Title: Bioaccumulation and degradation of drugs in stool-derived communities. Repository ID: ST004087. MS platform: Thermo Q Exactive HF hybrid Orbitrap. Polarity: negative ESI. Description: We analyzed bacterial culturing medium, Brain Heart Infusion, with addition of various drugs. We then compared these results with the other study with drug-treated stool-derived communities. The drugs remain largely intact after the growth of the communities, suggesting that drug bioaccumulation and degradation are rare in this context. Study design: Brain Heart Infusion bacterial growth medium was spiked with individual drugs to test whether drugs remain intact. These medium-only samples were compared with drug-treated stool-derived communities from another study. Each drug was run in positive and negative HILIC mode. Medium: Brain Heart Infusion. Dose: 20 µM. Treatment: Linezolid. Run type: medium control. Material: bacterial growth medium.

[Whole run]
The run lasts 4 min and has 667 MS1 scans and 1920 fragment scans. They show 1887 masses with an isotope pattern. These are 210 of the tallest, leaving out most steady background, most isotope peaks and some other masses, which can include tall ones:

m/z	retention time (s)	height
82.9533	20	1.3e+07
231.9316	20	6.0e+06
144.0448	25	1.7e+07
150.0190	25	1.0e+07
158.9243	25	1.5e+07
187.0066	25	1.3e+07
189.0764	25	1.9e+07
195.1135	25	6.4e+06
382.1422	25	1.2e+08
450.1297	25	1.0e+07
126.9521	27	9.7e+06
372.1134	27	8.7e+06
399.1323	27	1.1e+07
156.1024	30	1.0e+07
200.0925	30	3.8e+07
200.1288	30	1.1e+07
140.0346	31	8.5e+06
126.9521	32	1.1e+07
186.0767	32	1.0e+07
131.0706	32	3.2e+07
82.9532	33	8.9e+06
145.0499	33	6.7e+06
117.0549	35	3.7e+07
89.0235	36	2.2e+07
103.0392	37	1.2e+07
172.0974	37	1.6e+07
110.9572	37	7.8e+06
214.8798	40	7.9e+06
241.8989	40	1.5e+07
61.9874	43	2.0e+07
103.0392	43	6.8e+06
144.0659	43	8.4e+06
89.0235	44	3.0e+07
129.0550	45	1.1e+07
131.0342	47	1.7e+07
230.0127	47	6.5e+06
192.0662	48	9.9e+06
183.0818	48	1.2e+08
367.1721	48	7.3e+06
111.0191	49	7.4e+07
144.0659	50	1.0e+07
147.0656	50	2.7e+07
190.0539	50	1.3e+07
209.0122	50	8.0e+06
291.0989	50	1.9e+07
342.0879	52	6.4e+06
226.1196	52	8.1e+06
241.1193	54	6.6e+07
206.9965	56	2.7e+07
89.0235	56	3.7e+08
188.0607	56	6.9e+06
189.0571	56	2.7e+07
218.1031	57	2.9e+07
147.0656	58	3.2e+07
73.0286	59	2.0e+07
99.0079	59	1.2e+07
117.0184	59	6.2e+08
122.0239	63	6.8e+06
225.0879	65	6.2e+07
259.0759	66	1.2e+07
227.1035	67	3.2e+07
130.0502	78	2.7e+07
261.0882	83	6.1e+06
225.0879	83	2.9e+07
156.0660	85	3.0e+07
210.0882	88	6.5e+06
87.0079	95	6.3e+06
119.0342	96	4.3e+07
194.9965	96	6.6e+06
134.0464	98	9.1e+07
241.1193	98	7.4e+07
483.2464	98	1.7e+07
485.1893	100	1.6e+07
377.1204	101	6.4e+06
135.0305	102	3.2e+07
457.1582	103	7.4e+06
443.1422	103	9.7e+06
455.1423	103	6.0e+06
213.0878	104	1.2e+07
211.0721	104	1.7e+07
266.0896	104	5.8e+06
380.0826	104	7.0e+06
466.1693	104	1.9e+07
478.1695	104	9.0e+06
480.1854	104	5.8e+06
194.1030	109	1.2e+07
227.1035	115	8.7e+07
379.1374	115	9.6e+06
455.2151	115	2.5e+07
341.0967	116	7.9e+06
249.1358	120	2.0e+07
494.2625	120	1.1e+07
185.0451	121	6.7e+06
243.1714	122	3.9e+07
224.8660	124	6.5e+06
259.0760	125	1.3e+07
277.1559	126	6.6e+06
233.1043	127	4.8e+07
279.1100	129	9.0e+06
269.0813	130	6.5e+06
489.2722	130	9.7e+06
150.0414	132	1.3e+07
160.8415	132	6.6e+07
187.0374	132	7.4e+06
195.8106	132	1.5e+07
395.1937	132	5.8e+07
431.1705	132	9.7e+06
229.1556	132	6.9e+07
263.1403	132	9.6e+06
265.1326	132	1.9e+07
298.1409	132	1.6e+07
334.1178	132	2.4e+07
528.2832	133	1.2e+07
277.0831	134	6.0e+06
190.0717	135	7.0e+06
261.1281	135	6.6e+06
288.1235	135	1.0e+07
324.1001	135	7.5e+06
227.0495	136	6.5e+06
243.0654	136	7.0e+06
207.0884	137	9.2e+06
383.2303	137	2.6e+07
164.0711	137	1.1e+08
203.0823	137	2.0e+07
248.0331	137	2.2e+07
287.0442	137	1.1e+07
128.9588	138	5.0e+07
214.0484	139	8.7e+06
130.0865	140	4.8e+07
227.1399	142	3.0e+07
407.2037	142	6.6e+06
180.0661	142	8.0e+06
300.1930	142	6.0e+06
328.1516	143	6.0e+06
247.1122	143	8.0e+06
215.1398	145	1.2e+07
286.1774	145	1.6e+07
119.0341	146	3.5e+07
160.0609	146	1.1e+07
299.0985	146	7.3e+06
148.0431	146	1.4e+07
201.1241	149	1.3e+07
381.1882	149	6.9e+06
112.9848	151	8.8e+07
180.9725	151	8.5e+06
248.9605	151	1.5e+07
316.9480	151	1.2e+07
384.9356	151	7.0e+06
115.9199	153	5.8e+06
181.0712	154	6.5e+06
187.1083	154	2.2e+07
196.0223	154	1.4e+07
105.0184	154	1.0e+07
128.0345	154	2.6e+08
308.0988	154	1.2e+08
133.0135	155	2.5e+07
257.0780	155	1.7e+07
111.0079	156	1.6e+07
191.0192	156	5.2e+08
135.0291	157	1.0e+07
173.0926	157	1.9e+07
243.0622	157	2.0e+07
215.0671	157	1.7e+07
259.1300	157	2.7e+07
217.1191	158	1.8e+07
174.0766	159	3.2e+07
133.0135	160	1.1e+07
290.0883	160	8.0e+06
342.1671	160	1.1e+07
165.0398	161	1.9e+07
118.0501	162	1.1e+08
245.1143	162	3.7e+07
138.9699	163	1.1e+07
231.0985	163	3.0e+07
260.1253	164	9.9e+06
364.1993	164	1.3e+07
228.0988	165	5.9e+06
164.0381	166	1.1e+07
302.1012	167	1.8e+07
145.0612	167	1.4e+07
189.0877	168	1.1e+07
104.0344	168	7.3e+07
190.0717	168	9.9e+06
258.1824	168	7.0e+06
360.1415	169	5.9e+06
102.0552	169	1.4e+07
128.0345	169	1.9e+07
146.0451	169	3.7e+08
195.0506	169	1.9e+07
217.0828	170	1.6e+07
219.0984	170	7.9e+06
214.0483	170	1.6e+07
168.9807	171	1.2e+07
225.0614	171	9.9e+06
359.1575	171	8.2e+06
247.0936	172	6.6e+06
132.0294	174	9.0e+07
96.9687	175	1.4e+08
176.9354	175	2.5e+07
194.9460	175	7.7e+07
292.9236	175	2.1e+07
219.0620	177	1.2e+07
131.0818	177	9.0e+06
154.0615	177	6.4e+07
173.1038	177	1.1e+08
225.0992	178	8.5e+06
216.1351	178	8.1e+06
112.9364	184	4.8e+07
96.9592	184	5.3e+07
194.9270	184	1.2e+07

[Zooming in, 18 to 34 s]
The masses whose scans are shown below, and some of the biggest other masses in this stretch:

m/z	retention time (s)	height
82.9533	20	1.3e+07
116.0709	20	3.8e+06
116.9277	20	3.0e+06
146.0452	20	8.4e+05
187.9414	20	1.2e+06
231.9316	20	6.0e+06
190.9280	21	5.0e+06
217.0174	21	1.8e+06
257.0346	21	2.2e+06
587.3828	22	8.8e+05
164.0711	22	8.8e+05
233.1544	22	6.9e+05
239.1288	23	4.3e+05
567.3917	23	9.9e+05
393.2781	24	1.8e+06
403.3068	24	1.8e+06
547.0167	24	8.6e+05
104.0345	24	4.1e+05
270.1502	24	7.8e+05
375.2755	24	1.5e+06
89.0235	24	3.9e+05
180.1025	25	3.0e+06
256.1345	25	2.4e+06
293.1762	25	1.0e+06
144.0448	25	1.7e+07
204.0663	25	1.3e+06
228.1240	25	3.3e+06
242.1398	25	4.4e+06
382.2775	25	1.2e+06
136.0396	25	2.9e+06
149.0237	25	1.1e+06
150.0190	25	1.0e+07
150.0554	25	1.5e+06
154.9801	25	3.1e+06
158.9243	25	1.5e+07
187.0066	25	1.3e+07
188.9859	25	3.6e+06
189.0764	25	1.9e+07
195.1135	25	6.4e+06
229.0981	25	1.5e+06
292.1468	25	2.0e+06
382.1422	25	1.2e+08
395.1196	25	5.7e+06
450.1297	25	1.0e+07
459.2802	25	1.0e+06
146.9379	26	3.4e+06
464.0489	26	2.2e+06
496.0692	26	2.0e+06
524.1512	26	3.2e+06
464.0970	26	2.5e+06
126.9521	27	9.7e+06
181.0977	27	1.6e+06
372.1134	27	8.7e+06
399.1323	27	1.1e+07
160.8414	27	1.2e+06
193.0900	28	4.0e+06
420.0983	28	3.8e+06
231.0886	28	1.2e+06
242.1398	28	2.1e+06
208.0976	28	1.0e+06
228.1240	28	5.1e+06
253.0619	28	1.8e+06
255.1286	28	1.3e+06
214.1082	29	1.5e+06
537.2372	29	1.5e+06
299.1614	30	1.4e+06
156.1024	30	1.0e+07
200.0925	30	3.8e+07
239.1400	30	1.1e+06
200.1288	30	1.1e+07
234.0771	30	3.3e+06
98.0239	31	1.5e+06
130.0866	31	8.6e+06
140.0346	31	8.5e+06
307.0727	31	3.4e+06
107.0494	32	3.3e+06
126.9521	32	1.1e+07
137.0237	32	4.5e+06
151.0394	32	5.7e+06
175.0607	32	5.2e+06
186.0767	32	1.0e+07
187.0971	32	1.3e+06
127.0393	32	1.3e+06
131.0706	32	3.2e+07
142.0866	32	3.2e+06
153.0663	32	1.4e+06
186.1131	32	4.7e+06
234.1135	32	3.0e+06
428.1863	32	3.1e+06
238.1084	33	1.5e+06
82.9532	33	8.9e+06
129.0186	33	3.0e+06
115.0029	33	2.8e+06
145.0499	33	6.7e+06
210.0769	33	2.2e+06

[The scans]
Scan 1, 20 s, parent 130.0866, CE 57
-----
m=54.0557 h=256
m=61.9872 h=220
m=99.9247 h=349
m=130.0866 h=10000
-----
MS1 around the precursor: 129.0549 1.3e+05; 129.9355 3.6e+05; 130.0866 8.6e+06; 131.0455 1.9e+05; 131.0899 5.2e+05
Ion formula probably C6H12NO2-.

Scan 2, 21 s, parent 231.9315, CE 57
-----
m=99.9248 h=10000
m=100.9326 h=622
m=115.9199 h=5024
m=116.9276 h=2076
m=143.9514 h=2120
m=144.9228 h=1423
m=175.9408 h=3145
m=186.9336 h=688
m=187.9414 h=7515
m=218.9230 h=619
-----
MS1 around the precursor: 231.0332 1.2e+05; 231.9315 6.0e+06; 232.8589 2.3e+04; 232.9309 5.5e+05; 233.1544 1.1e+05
Reads as inorganic or metal-containing ion.

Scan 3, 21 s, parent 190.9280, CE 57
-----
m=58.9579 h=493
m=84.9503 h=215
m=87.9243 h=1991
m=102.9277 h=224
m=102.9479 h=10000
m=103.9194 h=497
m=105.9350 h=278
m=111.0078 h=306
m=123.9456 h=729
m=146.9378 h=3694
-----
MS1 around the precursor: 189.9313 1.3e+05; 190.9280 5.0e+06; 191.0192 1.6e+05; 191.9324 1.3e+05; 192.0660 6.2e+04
Reads as inorganic or metal-containing ion.

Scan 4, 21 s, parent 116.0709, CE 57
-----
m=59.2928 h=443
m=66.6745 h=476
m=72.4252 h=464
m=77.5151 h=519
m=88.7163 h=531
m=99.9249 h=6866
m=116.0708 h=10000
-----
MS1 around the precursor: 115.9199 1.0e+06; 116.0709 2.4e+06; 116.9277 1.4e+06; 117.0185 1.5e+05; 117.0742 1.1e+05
The ion is C5H10NO2-. This scan alone may not settle the call.

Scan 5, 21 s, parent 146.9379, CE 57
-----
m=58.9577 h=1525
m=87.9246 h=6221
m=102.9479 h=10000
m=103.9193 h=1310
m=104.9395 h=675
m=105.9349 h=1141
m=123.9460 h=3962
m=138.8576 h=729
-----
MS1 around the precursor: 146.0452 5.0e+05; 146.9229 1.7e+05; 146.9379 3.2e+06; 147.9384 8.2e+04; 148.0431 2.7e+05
Reads as iron adduct ion (FeC2H3O4-).

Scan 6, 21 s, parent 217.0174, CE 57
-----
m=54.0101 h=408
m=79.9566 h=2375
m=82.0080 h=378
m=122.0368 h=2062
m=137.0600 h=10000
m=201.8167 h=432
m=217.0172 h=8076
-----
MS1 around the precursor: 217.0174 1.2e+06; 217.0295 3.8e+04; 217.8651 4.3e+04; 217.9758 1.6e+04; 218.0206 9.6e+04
C8H9O5S-; most likely C8H10O5S as [M-H]-. No structure assigned. Likely class: Organic sulfuric acids and derivatives.
Peaks: m/z 137.0600 C8H9O2- (SO3 lost) | m/z 217.0172 C8H9O5S- (precursor)
Structure candidates for C8H10O5S [M-H]-, most likely first: 2-methoxy-4-methylphenol sulfate, COc1cc(C)ccc1OS(=O)(=O)O: 39% | something else: 61%

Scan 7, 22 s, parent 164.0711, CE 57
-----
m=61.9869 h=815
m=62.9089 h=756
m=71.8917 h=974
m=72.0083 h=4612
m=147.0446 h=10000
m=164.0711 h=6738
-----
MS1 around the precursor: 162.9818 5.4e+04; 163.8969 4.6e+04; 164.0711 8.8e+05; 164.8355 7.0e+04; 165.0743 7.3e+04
Phenylalanine, NC(Cc1ccccc1)C(=O)O; C9H11NO2, [M-H]-. No standard was run.
Peaks: m/z 72.0083 C2H2NO2- (C7H8 lost) | m/z 147.0446 C9H7O2- (NH3 lost) | m/z 164.0711 C9H10NO2- (precursor)
Structure candidates for C9H11NO2 [M-H]-, most likely first: Phenylalanine, NC(Cc1ccccc1)C(=O)O: 96% | something else: 4%

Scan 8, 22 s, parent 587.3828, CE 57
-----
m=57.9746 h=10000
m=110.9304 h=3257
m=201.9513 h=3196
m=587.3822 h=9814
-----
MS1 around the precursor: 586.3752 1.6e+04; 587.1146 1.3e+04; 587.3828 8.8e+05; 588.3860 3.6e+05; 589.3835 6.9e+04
[M-H]- of C33H56N4OS2; best candidate, uncertain: CCCCCCCCSc1nc(Nc2cc(C(C)(C)C)c(O)c(C(C)(C)C)c2)nc(SCCCCCCCC)n1. This scan alone may not settle the call.
Peaks: m/z 57.9746 CNS- | m/z 587.3822 C33H55N4OS2- (precursor)
Structure candidates for C33H56N4OS2 [M-H]-, most likely first: CCCCCCCCSc1nc(Nc2cc(C(C)(C)C)c(O)c(C(C)(C)C)c2)nc(SCCCCCCCC)n1: 64% | something else: 36%

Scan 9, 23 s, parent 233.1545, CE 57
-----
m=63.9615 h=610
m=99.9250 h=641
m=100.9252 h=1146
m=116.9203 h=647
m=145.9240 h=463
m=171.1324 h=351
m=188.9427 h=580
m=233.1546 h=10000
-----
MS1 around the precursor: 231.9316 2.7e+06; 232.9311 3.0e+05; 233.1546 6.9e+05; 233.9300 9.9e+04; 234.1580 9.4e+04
Ion formula probably C15H21O2-. This scan alone may not settle the call.

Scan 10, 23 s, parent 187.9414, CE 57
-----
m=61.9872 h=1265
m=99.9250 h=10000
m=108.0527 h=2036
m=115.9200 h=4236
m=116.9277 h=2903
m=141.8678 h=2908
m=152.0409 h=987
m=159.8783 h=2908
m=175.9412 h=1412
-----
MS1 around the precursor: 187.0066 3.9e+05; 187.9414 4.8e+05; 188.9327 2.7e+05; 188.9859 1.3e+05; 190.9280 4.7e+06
Reads as inorganic or metal-containing ion.

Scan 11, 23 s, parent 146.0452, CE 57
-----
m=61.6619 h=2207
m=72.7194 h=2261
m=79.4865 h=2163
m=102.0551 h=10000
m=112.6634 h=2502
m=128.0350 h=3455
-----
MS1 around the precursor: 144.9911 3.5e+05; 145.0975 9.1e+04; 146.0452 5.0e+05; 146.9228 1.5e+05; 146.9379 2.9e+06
Likely glutamic acid, NC(CCC(=O)O)C(=O)O or a close isomer (C5H9NO4, [M-H]-).
Peaks: m/z 102.0551 C4H8NO2- (CO2 lost) | m/z 128.0350 C5H6NO3- (H2O lost)
Structure candidates for C5H9NO4 [M-H]-, most likely first: glutamic acid, NC(CCC(=O)O)C(=O)O: 48% | something else: 52%

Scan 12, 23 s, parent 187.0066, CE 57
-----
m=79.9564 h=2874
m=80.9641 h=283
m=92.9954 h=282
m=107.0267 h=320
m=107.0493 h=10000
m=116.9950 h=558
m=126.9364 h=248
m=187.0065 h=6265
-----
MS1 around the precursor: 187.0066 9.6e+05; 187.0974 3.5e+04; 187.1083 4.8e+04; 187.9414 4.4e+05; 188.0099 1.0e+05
C7H7O4S-; most likely C7H8O4S as [M-H]-. No structure assigned. Likely class: Organic sulfuric acids and derivatives.
Peaks: m/z 107.0493 C7H7O- (SO3 lost) | m/z 187.0065 C7H7O4S- (precursor)
Structure candidates for C7H8O4S [M-H]-, most likely first: p-Cresol sulfate, Cc1ccc(OS(=O)(=O)O)cc1: 31% | (3-methylphenyl) hydrogen sulfate, Cc1cccc(OS(=O)(=O)O)c1: 10% | o-cresol sulfate, Cc1ccccc1OS(=O)(=O)O: 8% | something else: 51%

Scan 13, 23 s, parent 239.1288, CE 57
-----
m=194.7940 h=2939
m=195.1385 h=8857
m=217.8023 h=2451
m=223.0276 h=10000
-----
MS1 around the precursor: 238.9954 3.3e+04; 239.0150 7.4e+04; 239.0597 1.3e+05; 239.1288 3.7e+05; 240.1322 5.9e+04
The ion is C13H19O4-. This scan alone may not settle the call. Some main peaks are unassigned, so the spectrum may be mixed.

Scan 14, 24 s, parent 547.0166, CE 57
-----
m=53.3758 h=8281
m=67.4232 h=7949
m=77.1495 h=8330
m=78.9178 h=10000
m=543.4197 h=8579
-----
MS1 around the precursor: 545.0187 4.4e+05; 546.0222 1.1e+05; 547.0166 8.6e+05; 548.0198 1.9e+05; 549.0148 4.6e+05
Ion formula probably C20H19O14S2-. Another ion of the same compound would help confirm this. Some main peaks are unassigned, so the spectrum may be mixed.

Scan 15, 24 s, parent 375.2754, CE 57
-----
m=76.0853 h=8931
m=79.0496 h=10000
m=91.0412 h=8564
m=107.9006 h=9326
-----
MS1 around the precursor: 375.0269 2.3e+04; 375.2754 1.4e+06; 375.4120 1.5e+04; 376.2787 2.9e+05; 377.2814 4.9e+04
Ion formula probably C20H39O6-. Some main peaks are unassigned, so the spectrum may be mixed.

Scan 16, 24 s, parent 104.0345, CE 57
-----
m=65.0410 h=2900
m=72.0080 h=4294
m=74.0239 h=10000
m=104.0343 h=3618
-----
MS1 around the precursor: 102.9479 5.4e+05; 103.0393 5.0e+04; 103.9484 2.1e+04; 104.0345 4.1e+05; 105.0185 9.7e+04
[M-H]- of C3H7NO3; best candidate, uncertain: SERINE, NC(CO)C(=O)O.
Peaks: m/z 72.0080 C2H2NO2- (CH4O lost) | m/z 74.0239 C2H4NO2- (CH2O lost) | m/z 104.0343 C3H6NO3- (precursor)
Structure candidates for C3H7NO3 [M-H]-, most likely first: SERINE, NC(CO)C(=O)O: 68% | 2,3-dihydroxypropanamide, NC(=O)C(O)CO: 7% | 2-amino-2,3-dihydroxypropanal, NC(O)(C=O)CO: 4% | something else: 21%

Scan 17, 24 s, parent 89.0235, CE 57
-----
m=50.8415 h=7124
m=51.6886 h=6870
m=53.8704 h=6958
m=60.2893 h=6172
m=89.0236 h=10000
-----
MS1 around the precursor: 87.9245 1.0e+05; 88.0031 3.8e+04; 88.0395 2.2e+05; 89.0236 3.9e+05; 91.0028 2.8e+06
The ion is C3H5O3-. This scan alone may not settle the call. Some main peaks are unassigned, so the spectrum may be mixed.

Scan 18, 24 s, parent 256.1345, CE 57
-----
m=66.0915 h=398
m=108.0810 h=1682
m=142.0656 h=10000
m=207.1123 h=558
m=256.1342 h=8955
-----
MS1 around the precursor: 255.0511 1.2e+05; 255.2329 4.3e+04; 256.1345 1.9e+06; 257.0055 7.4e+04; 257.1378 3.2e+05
Ion formula probably C16H18NO2-.
Peaks: m/z 108.0810 C7H10N- | m/z 142.0656 C10H8N- | m/z 256.1342 C16H18NO2- (precursor)

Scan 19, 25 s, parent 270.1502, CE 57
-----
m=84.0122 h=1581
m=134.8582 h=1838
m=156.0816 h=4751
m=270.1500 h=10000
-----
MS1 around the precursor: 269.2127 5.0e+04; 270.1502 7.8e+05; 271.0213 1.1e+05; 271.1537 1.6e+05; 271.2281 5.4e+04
Ion formula probably C17H20NO2-. This scan alone may not settle the call.
Peaks: m/z 156.0816 C11H10N- | m/z 270.1500 C17H20NO2- (precursor)

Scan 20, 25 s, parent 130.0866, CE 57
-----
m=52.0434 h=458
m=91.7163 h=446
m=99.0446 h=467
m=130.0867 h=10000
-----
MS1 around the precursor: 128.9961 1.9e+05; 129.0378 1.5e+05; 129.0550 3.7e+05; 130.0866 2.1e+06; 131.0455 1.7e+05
Ion formula probably C6H12NO2-. This scan alone may not settle the call.

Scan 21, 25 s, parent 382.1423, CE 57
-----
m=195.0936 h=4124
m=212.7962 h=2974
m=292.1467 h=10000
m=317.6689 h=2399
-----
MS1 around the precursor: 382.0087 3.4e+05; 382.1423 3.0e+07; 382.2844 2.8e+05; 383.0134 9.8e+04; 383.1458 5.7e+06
C17H21FN3O6-; most likely C16H20FN3O4 as [M+HCOO]-. No structure assigned.
Peaks: m/z 195.0936 C10H12FN2O- | m/z 292.1467 C15H19FN3O2- (C2H2O4 lost)

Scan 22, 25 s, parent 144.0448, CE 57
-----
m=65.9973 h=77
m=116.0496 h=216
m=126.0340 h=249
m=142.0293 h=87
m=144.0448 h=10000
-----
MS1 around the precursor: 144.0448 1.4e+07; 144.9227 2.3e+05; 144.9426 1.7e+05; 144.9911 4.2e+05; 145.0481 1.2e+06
C9H6NO-; most likely C9H7NO as [M-H]-. No structure assigned. Likely class: Indoles and derivatives.
Peaks: m/z 65.9973 C3NO- (C6H6 lost) | m/z 116.0496 C8H6N- (CO lost) | m/z 144.0448 C9H6NO- (precursor)

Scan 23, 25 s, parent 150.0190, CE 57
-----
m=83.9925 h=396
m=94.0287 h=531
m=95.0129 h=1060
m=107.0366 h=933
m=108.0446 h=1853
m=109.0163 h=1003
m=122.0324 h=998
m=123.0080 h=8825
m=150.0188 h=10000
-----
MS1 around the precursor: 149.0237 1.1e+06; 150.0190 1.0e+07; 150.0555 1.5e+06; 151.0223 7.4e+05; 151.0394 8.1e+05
Ion formula probably C7H4NO3-.
Peaks: m/z 94.0287 C5H4NO- (C2O2 lost) | m/z 95.0129 C5H3O2- (C2HNO lost) | m/z 150.0188 C7H4NO3- (precursor)
Structure candidates for C7H5NO3 [M-H]-, most likely first: N-(3,6-dioxocyclohexa-1,4-dien-1-yl)formamide, O=CNC1=CC(=O)C=CC1=O: 7% | 1,3-benzoxazole-4,7-diol, Oc1ccc(O)c2ocnc12: 6% | O=CNC1=CC(=O)C(=O)C=C1 (in silico): 5% | 1,3-benzoxazole-6,7-diol, Oc1ccc2ncoc2c1O: 3% | something else: 79%

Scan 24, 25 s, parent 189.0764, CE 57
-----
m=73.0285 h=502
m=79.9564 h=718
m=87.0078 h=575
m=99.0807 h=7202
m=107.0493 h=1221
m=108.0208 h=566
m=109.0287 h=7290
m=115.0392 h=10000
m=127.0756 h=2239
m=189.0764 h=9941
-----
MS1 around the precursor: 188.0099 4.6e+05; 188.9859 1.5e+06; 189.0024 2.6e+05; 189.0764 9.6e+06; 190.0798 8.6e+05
The ion is C8H13O5-.
Peaks: m/z 73.0285 C3H5O2- | m/z 87.0078 C3H3O3- | m/z 99.0807 C6H11O- (C2H2O4 lost) | m/z 107.0493 C7H7O- | m/z 109.0287 C6H5O2- | m/z 115.0392 C5H7O3- (C3H6O2 lost) | m/z 127.0756 C7H11O2- (CH2O3 lost) | m/z 189.0764 C8H13O5- (precursor)

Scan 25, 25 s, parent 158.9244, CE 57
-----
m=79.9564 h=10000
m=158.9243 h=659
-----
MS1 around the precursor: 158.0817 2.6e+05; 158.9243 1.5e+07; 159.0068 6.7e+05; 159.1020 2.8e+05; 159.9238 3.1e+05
Likely (sulfodisulfanyl)methane, CSSS(=O)(=O)O (CH4O3S3, [M-H]-).
Structure candidates for CH4O3S3 [M-H]-, most likely first: (sulfodisulfanyl)methane, CSSS(=O)(=O)O: 74% | something else: 26%

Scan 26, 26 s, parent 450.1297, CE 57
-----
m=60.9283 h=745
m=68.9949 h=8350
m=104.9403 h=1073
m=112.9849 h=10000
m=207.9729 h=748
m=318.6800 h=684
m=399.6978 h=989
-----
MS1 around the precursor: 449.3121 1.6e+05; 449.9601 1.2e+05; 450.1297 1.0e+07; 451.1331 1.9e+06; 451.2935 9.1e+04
Comes out with scan 21, and together they fit one molecule, C16H20FN3O4, as [M+HCOO]- there and [M+HCOO+HCOONa]- here. So this ion is probably C18H22FN3NaO8-.
Peaks: m/z 68.9949 CH2NaO2- | m/z 112.9849 C2H2NaO4-

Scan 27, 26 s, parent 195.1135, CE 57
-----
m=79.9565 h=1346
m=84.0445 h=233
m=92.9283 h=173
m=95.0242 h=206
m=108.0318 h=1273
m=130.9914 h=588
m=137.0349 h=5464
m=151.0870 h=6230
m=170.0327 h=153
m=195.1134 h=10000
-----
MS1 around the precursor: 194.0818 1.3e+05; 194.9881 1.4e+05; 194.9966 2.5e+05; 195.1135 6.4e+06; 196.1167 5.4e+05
C10H15N2O2-; most likely C10H16N2O2 as [M-H]-. No structure assigned.
Peaks: m/z 137.0349 C6H5N2O2- (C4H10 lost) | m/z 151.0870 C8H11N2O- (C2H4O lost) | m/z 195.1134 C10H15N2O2- (precursor)
Structure candidates for C10H16N2O2 [M-H]-, most likely first: CC(C)Cc1ncc(C(C)O)[nH]c1=O (in silico): 13% | CCC(C)c1ncc(C(C)O)[nH]c1=O (in silico): 5% | CC(C)Cc1cnc(C(C)O)c(=O)[nH]1 (in silico): 4% | something else: 78%

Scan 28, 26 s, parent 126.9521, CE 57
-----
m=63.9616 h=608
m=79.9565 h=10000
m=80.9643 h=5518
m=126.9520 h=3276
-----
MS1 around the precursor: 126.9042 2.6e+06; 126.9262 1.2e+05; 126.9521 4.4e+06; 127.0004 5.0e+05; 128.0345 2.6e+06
CH3O3S2-; most likely CH4O3S2 as [M-H]-. No structure assigned.
Peaks: m/z 80.9643 HO3S- (CH2S lost) | m/z 126.9520 CH3O3S2- (precursor)
Structure candidates for CH4O3S2 [M-H]-, most likely first: sulfanylmethanesulfonic acid, O=S(=O)(O)CS: 38% | sulfosulfanylmethane, CSS(=O)(=O)O: 37% | something else: 25%

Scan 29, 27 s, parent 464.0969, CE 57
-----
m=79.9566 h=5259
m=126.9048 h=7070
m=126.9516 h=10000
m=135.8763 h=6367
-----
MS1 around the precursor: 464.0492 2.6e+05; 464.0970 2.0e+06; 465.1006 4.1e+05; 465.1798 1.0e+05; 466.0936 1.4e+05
Reads as inorganic or metal-containing ion.

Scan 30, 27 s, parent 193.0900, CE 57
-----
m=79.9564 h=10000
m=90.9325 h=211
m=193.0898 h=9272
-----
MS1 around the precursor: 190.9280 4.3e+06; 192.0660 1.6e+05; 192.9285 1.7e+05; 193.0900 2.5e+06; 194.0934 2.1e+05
[M-H]- of C8H18O3S; best candidate, uncertain: octane-1-sulfonic acid, CCCCCCCCS(=O)(=O)O. Likely class: Organic sulfonic acids and derivatives.
Structure candidates for C8H18O3S [M-H]-, most likely first: octane-1-sulfonic acid, CCCCCCCCS(=O)(=O)O: 66% | something else: 34%

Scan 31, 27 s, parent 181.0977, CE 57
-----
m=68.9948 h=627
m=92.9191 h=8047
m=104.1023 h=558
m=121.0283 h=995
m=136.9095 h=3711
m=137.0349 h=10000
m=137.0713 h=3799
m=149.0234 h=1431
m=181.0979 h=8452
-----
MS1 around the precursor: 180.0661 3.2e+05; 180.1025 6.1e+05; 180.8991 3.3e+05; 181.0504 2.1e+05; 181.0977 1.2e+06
C9H13N2O2-; most likely C9H14N2O2 as [M-H]-. No structure assigned.
Peaks: m/z 121.0283 C7H5O2- (C2H8N2 lost) | m/z 137.0349 C6H5N2O2- (C3H8 lost) | m/z 137.0713 C7H9N2O- (C2H4O lost) | m/z 181.0979 C9H13N2O2- (precursor)
Structure candidates for C9H14N2O2 [M-H]-, most likely first: 5-pentan-2-yl-1H-pyrimidine-2,4-dione, CCCC(C)c1c[nH]c(=O)[nH]c1=O: 26% | CCC1(CC)C(=O)NC(=O)N=C1C (in silico): 7% | 6-methyl-5-(2-methylpropyl)-1H-pyrimidine-2,4-dione, Cc1[nH]c(=O)[nH]c(=O)c1CC(C)C: 5% | 5,5-diethyl-2-methyl-1H-pyrimidine-4,6-dione, CCC1(CC)C(=O)N=C(C)NC1=O: 3% | something else: 59%

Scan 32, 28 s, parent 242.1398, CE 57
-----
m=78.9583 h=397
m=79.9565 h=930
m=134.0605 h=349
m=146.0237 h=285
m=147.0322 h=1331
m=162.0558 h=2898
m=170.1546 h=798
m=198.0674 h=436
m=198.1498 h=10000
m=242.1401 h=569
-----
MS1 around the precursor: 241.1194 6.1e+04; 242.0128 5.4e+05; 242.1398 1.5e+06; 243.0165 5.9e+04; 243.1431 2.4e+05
Ion formula probably C12H20NO4-.
Peaks: m/z 162.0558 C9H8NO2- | m/z 170.1546 C10H20NO- (C2O3 lost) | m/z 198.1498 C11H20NO2- (CO2 lost) | m/z 242.1401 C12H20NO4- (precursor)

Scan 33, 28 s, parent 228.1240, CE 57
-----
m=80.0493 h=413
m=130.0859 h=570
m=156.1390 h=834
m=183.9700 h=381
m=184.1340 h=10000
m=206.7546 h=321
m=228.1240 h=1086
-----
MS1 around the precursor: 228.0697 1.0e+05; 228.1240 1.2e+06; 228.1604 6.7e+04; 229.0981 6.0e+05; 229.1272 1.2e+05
C11H18NO4-; most likely C11H19NO4 as [M-H]-. No structure assigned.
Peaks: m/z 80.0493 C5H6N- | m/z 130.0859 C6H12NO2- (C5H6O2 lost) | m/z 156.1390 C9H18NO- (C2O3 lost) | m/z 184.1340 C10H18NO2- (CO2 lost) | m/z 228.1240 C11H18NO4- (precursor)

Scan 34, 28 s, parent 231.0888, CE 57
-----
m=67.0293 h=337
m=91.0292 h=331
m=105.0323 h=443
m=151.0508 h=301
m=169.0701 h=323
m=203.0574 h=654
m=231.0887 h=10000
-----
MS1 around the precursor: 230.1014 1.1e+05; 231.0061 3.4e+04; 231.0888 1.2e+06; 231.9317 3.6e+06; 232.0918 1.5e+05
Ion formula probably C11H11N4O2-.
Peaks: m/z 67.0293 C3H3N2- | m/z 91.0292 C5H3N2- | m/z 151.0508 C7H7N2O2- (C4H4N2 lost) | m/z 203.0574 C9H7N4O2- (C2H4 lost) | m/z 231.0887 C11H11N4O2- (precursor)
Structure candidates for C11H12N4O2 [M-H]-, most likely first: O=C1NC(=Cc2c[nH]cn2)C(=O)N2CCCC12 (in silico): 20% | something else: 80%

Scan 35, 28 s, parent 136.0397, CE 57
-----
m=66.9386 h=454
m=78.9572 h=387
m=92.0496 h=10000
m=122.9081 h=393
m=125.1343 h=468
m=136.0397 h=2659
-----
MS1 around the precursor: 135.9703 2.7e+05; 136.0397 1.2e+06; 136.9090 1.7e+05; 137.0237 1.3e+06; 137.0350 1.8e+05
C7H6NO2-; most likely C7H7NO2 as [M-H]-. No structure assigned.
Peaks: m/z 92.0496 C6H6N- (CO2 lost) | m/z 136.0397 C7H6NO2- (precursor)
Structure candidates for C7H7NO2 [M-H]-, most likely first: N-Hydroxybenzamide, O=C(NO)c1ccccc1: 6% | 2-Aminobenzoic acid, Nc1ccccc1C(=O)O: 6% | something else: 88%

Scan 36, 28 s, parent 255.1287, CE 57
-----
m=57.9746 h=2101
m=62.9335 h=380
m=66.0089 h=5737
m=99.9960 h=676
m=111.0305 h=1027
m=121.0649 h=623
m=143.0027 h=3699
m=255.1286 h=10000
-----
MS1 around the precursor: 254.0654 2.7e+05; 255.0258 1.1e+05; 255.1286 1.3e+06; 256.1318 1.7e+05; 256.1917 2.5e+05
C11H19N4OS-; most likely C11H20N4OS as [M-H]-. No structure assigned.
Peaks: m/z 57.9746 CNS- | m/z 121.0649 C8H9O- | m/z 255.1286 C11H19N4OS- (precursor)

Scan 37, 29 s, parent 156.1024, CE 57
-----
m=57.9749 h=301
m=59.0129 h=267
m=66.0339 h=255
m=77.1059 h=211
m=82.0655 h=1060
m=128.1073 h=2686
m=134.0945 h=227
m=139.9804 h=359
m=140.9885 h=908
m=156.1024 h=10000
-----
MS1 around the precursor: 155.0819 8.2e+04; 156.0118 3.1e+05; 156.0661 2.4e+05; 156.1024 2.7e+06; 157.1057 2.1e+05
The ion is C8H14NO2-.
Peaks: m/z 59.0129 C2H3O2- (C6H11N lost) | m/z 66.0339 C4H4N- (C4H10O2 lost) | m/z 82.0655 C5H8N- (C3H6O2 lost) | m/z 128.1073 C7H14NO- (CO lost) | m/z 156.1024 C8H14NO2- (precursor)

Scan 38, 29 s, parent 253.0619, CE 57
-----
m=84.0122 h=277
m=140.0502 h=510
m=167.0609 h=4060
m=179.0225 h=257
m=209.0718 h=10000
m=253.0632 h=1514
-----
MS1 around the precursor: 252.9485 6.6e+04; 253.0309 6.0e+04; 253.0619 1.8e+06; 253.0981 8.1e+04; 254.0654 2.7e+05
[M-H]- of C14H10N2O3; best candidate, uncertain: 9H-Pyrido(3,4-b)indole-3-carboxylic acid, 1-acetyl-, CC(=O)c1nc(C(=O)O)cc2c1[nH]c1ccccc12. Likely class: Harmala alkaloids.
Peaks: m/z 140.0502 C10H6N- | m/z 167.0609 C11H7N2- (C3H2O3 lost) | m/z 209.0718 C13H9N2O- (CO2 lost)
Structure candidates for C14H10N2O3 [M-H]-, most likely first: 9H-Pyrido(3,4-b)indole-3-carboxylic acid, 1-acetyl-, CC(=O)c1nc(C(=O)O)cc2c1[nH]c1ccccc12: 65% | 1-acetylpyrido[3,4-b]indole-1-carboxylic acid, CC(=O)C1(C(=O)O)N=CC=C2C1=Nc1ccccc12: 6% | 6-acetyl-9H-pyrido[3,4-b]indole-3-carboxylic acid, CC(=O)c1ccc2[nH]c3cnc(C(=O)O)cc3c2c1: 3% | something else: 26%

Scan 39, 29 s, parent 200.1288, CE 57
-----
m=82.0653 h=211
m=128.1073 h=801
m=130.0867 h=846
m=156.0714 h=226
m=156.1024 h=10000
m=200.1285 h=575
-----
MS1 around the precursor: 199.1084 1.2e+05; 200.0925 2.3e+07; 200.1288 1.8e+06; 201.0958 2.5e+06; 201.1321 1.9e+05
C10H18NO3-; most likely C10H19NO3 as [M-H]-. No structure assigned. Likely class: Carboxylic acids and derivatives. The spectrum may be mixed.
Peaks: m/z 128.1073 C7H14NO- (C3H4O2 lost) | m/z 130.0867 C6H12NO2- (C4H6O lost) | m/z 156.1024 C8H14NO2- (C2H4O lost) | m/z 200.1285 C10H18NO3- (precursor)

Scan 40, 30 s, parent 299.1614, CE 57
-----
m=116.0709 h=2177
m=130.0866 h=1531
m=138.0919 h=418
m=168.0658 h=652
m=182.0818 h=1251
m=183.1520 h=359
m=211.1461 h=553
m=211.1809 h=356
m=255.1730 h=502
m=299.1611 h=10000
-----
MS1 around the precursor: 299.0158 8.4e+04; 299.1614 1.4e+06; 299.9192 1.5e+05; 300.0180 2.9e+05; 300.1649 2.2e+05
C14H23N2O5-; most likely C14H24N2O5 as [M-H]-. No structure assigned. Likely class: Carboxylic acids and derivatives.
Peaks: m/z 116.0709 C5H10NO2- | m/z 130.0866 C6H12NO2- | m/z 138.0919 C8H12NO- | m/z 168.0658 C8H10NO3- | m/z 182.0818 C9H12NO3- | m/z 211.1809 C12H23N2O- (C2O4 lost) | m/z 299.1611 C14H23N2O5- (precursor)

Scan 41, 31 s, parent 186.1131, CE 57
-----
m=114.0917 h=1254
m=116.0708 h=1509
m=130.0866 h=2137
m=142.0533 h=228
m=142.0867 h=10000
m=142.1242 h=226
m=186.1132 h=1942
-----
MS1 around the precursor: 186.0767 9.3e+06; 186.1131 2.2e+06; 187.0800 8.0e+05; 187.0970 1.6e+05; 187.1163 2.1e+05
C9H16NO3-; most likely C9H17NO3 as [M-H]-. No structure assigned. Likely class: Carboxylic acids and derivatives.
Peaks: m/z 114.0917 C6H12NO- (C3H4O2 lost) | m/z 116.0708 C5H10NO2- (C4H6O lost) | m/z 130.0866 C6H12NO2- (C3H4O lost) | m/z 142.0867 C7H12NO2- (C2H4O lost) | m/z 186.1132 C9H16NO3- (precursor)

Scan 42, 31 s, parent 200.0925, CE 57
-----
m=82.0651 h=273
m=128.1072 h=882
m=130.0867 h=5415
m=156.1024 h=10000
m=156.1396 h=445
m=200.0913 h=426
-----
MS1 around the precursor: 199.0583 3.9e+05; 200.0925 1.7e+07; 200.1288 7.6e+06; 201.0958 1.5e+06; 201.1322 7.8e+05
The ion is C9H14NO4-.
Peaks: m/z 128.1072 C7H14NO- (C2O3 lost) | m/z 130.0867 C6H12NO2- (C3H2O2 lost) | m/z 156.1024 C8H14NO2- (CO2 lost) | m/z 200.0913 C9H14NO4- (precursor)

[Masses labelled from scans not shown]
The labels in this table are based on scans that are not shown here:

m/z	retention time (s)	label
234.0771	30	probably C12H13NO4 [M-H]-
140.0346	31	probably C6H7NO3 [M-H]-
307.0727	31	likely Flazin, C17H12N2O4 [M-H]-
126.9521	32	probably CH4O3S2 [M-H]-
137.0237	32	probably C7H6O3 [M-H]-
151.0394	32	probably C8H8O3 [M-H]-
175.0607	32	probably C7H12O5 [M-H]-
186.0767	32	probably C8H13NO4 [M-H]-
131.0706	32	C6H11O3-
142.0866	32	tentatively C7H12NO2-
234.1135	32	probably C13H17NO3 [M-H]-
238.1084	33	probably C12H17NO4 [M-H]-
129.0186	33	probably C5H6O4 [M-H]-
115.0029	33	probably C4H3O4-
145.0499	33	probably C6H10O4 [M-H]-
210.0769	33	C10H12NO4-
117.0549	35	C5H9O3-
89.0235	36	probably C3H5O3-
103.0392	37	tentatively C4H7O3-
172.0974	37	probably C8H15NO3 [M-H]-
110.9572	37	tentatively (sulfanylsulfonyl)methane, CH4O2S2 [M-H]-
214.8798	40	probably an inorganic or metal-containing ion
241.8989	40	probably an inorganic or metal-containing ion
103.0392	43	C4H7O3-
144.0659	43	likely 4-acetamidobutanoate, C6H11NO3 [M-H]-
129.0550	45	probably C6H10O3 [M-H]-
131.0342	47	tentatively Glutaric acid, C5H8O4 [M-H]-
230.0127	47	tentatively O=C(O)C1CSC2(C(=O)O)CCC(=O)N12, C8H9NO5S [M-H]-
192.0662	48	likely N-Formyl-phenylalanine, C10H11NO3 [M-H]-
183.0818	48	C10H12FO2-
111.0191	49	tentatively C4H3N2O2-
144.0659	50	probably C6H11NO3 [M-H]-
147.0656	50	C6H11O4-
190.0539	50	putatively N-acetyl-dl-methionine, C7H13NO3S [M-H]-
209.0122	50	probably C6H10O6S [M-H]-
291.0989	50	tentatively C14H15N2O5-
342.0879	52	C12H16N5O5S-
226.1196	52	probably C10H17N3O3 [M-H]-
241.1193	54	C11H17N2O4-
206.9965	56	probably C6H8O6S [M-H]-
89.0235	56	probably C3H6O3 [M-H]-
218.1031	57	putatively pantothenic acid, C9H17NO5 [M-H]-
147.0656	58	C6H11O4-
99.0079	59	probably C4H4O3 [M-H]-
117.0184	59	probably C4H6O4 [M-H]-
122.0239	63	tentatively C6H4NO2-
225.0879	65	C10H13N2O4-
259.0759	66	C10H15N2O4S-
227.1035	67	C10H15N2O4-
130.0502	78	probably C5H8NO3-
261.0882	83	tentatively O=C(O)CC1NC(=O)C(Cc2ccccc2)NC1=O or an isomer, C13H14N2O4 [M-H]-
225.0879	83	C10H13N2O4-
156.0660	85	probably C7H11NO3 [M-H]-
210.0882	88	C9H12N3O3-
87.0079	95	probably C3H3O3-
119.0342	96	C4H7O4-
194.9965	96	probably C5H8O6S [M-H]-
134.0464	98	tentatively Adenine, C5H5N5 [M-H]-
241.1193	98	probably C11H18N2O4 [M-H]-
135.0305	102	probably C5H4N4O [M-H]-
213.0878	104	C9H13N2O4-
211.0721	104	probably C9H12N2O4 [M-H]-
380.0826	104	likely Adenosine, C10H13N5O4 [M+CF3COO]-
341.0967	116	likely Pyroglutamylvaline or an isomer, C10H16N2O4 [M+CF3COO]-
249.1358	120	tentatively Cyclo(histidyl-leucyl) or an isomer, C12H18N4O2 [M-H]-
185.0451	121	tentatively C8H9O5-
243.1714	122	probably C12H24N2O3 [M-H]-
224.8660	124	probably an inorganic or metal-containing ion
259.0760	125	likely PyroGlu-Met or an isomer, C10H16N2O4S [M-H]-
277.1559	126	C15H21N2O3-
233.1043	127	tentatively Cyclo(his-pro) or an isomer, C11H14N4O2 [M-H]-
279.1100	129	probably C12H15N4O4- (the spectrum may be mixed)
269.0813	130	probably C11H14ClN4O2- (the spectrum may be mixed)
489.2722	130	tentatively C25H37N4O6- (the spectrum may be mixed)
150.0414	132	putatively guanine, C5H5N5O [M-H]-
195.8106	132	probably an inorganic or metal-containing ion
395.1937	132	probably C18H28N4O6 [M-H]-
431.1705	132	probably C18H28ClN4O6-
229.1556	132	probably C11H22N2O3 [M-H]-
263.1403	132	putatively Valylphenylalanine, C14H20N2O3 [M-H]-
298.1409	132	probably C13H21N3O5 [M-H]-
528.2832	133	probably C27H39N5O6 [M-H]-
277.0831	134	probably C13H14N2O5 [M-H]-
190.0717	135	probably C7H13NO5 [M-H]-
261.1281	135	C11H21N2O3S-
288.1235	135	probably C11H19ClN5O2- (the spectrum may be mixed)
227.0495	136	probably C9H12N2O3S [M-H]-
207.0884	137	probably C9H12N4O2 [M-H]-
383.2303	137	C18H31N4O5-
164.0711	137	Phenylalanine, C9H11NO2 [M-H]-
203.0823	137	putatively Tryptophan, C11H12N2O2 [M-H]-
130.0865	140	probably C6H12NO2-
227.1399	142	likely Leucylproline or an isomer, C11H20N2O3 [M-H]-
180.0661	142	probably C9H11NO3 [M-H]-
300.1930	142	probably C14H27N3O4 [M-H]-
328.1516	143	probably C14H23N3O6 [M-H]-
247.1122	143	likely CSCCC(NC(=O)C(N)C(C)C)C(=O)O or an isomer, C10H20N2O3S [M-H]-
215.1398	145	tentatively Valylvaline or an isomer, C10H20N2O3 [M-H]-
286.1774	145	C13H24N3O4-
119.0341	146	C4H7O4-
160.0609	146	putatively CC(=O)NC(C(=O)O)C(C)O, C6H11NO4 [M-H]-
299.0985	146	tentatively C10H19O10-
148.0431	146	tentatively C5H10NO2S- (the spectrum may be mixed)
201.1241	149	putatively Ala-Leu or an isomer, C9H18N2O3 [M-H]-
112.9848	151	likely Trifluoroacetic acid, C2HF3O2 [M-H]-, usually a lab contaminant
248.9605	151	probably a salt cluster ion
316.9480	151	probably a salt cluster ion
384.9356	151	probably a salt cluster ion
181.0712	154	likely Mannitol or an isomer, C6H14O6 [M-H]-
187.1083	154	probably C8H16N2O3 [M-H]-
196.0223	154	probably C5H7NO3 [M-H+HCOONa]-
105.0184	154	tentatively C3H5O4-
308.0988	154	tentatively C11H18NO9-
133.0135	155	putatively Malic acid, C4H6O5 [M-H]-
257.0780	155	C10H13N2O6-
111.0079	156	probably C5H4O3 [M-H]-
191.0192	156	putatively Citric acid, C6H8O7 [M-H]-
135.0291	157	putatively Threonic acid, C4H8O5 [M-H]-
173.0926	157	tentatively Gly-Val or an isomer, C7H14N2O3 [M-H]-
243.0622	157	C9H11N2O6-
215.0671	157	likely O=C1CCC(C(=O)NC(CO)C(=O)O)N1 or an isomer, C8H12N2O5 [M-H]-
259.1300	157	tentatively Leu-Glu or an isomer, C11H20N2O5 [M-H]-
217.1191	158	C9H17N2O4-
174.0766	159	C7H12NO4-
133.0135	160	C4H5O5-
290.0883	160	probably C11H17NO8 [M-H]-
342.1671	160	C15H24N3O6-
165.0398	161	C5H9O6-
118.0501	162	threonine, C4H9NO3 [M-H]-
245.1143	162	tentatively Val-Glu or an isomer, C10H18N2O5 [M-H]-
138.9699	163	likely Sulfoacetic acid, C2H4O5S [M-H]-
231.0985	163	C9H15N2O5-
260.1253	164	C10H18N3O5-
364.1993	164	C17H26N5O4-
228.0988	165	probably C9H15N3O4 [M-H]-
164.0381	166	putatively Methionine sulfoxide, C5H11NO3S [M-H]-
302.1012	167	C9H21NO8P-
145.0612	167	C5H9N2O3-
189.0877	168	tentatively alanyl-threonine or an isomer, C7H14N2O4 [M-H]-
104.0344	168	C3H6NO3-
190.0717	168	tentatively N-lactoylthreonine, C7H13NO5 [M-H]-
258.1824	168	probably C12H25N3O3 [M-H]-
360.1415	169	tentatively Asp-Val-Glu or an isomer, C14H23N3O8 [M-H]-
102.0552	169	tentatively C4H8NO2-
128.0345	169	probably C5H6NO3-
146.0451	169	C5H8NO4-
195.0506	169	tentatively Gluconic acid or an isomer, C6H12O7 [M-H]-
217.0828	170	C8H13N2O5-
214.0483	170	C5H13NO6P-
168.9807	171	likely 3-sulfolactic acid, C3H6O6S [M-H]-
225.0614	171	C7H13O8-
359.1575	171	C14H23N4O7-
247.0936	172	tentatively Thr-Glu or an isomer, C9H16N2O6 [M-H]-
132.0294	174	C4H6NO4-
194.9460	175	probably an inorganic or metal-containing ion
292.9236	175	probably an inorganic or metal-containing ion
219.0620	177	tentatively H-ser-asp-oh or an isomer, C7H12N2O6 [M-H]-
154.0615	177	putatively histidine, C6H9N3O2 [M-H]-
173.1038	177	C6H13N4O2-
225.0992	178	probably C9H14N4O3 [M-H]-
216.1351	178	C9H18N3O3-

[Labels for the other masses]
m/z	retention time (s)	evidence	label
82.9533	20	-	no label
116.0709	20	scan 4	probably C5H10NO2-
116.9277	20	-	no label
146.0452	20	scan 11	likely glutamic acid or an isomer, C5H9NO4 [M-H]-
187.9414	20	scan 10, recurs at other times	probably an inorganic or metal-containing ion (perhaps background, or a peak's tail)
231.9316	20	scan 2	probably an inorganic or metal-containing ion
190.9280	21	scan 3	probably an inorganic or metal-containing ion
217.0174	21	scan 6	probably C8H10O5S [M-H]-
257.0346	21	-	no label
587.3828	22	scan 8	tentatively CCCCCCCCSc1nc(Nc2cc(C(C)(C)C)c(O)c(C(C)(C)C)c2)nc(SCCCCCCCC)n1, C33H56N4OS2 [M-H]-, usually a lab contaminant
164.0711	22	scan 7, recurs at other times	Phenylalanine, C9H11NO2 [M-H]- (perhaps background, or a peak's tail)
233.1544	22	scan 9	tentatively C15H21O2-
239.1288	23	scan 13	probably C13H19O4- (the spectrum may be mixed)
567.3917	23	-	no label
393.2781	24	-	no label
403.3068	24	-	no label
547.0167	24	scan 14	tentatively C20H19O14S2- (the spectrum may be mixed)
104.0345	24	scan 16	tentatively SERINE, C3H7NO3 [M-H]-
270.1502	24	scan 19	tentatively C17H20NO2-
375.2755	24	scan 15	tentatively C20H39O6- (the spectrum may be mixed)
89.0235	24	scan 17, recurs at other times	probably C3H5O3- (the spectrum may be mixed) (perhaps background, or a peak's tail)
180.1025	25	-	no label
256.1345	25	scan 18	tentatively C16H18NO2-
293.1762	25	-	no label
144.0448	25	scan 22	probably C9H7NO [M-H]-
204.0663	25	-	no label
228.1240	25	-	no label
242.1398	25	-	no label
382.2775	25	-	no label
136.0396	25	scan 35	probably C7H7NO2 [M-H]-
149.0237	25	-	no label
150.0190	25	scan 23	tentatively C7H4NO3-
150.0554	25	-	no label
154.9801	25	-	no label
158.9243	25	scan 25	likely (sulfodisulfanyl)methane, CH4O3S3 [M-H]-
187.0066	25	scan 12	probably C7H8O4S [M-H]-
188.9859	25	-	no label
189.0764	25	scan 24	C8H13O5-
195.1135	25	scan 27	probably C10H16N2O2 [M-H]-
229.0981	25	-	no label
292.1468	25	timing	probably an in-source fragment of the molecule that gives 382.1422 (C16H20FN3O4)
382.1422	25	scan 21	probably C16H20FN3O4 [M+HCOO]-
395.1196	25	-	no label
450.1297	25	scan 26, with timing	probably [M+HCOO+HCOONa]- of the molecule that gives 382.1422 (C16H20FN3O4)
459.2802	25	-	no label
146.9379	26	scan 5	probably an iron adduct ion
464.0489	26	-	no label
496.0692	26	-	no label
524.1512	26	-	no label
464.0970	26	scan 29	probably an inorganic or metal-containing ion
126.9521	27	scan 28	probably CH4O3S2 [M-H]-
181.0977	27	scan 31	probably C9H14N2O2 [M-H]-
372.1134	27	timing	probably [M+Cl]- of the molecule that gives 382.1422 (C16H20FN3O4)
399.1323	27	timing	probably [M+NO3]- of the molecule that gives 382.1422 (C16H20FN3O4)
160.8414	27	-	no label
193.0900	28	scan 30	tentatively octane-1-sulfonic acid, C8H18O3S [M-H]-, usually a lab contaminant
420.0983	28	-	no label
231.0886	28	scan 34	tentatively C11H11N4O2-
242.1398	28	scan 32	tentatively C12H20NO4-
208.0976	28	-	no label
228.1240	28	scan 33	probably C11H19NO4 [M-H]-
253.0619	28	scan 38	tentatively 9H-Pyrido(3,4-b)indole-3-carboxylic acid, 1-acetyl-, C14H10N2O3 [M-H]-
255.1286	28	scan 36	probably C11H20N4OS [M-H]-
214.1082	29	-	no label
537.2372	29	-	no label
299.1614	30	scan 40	probably C14H24N2O5 [M-H]-
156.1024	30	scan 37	C8H14NO2-
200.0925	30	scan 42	C9H14NO4-
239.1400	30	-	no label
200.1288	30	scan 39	probably C10H19NO3 [M-H]- (the spectrum may be mixed)
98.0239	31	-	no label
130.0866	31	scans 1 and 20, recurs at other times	tentatively C6H12NO2- (perhaps background, or a peak's tail)
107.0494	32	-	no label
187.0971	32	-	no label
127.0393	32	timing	probably [M-H-H2O]- of the molecule that gives 145.0499 (C6H10O4)
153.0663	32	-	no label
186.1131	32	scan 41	probably C9H17NO3 [M-H]-
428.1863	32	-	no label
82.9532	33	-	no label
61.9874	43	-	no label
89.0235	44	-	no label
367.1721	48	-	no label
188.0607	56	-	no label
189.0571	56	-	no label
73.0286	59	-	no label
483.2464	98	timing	probably [2M-H]- of the molecule that gives 241.1193 (C11H18N2O4)
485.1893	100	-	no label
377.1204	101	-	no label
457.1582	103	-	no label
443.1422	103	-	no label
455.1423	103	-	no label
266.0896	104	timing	probably [M-H]- of the molecule that gives 380.0826 (likely Adenosine)
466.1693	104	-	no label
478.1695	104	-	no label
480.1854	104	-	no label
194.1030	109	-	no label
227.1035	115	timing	probably [M-H]- of the molecule that gives 341.0967 (likely Pyroglutamylvaline or an isomer)
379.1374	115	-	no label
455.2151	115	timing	probably [2M-H]- of the molecule that gives 341.0967 (likely Pyroglutamylvaline or an isomer)
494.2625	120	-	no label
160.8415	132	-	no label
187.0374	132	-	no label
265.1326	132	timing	probably [M+Cl]- of the molecule that gives 229.1556 (C11H22N2O3)
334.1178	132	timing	probably [M+Cl]- of the molecule that gives 298.1409 (C13H21N3O5)
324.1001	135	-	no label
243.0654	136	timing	probably [M+Cl]- of the molecule that gives 207.0884 (C9H12N4O2)
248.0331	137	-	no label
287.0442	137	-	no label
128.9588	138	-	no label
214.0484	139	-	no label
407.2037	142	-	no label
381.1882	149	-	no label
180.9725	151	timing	probably [M-H+HCOONa]- of the molecule that gives 112.9848 (likely Trifluoroacetic acid), usually a lab contaminant
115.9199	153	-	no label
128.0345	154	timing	probably [M-H]- of the molecule that gives 196.0223 (C5H7NO3)
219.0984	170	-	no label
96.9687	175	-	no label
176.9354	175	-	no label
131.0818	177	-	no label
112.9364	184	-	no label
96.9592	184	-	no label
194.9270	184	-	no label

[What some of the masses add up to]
- At 25 s, 5 masses probably come from one molecule, C16H20FN3O4: 382.1422 [M+HCOO]-, 372.1134 [M+Cl]-, 399.1323 [M+NO3]-, 450.1297 [M+HCOO+HCOONa]- and 292.1468 fragment.
- At 33 s, 2 masses probably come from one molecule, C6H10O4: 145.0499 [M-H]- and 127.0393 [M-H-H2O]-.
- At 98 s, 2 masses probably come from one molecule, C11H18N2O4: 241.1193 [M-H]- and 483.2464 [2M-H]-.
- At 104 s, 2 masses probably come from one molecule, likely Adenosine (C10H13N5O4): 380.0826 [M+CF3COO]- and 266.0896 [M-H]-.
- At 116 s, 3 masses probably come from one molecule, likely Pyroglutamylvaline or an isomer (C10H16N2O4): 341.0967 [M+CF3COO]-, 227.1035 [M-H]- and 455.2151 [2M-H]-.
- At 132 s, 2 masses probably come from one molecule, C11H22N2O3: 229.1556 [M-H]- and 265.1326 [M+Cl]-.
- At 132 s, 2 masses probably come from one molecule, C13H21N3O5: 298.1409 [M-H]- and 334.1178 [M+Cl]-.
- At 137 s, 2 masses probably come from one molecule, C9H12N4O2: 207.0884 [M-H]- and 243.0654 [M+Cl]-.
- At 151 s, 2 masses probably come from one molecule, likely Trifluoroacetic acid (C2HF3O2), usually a lab contaminant: 112.9848 [M-H]- and 180.9725 [M-H+HCOONa]-.
- At 154 s, 2 masses probably come from one molecule, C5H7NO3: 196.0223 [M-H+HCOONa]- and 128.0345 [M-H]-.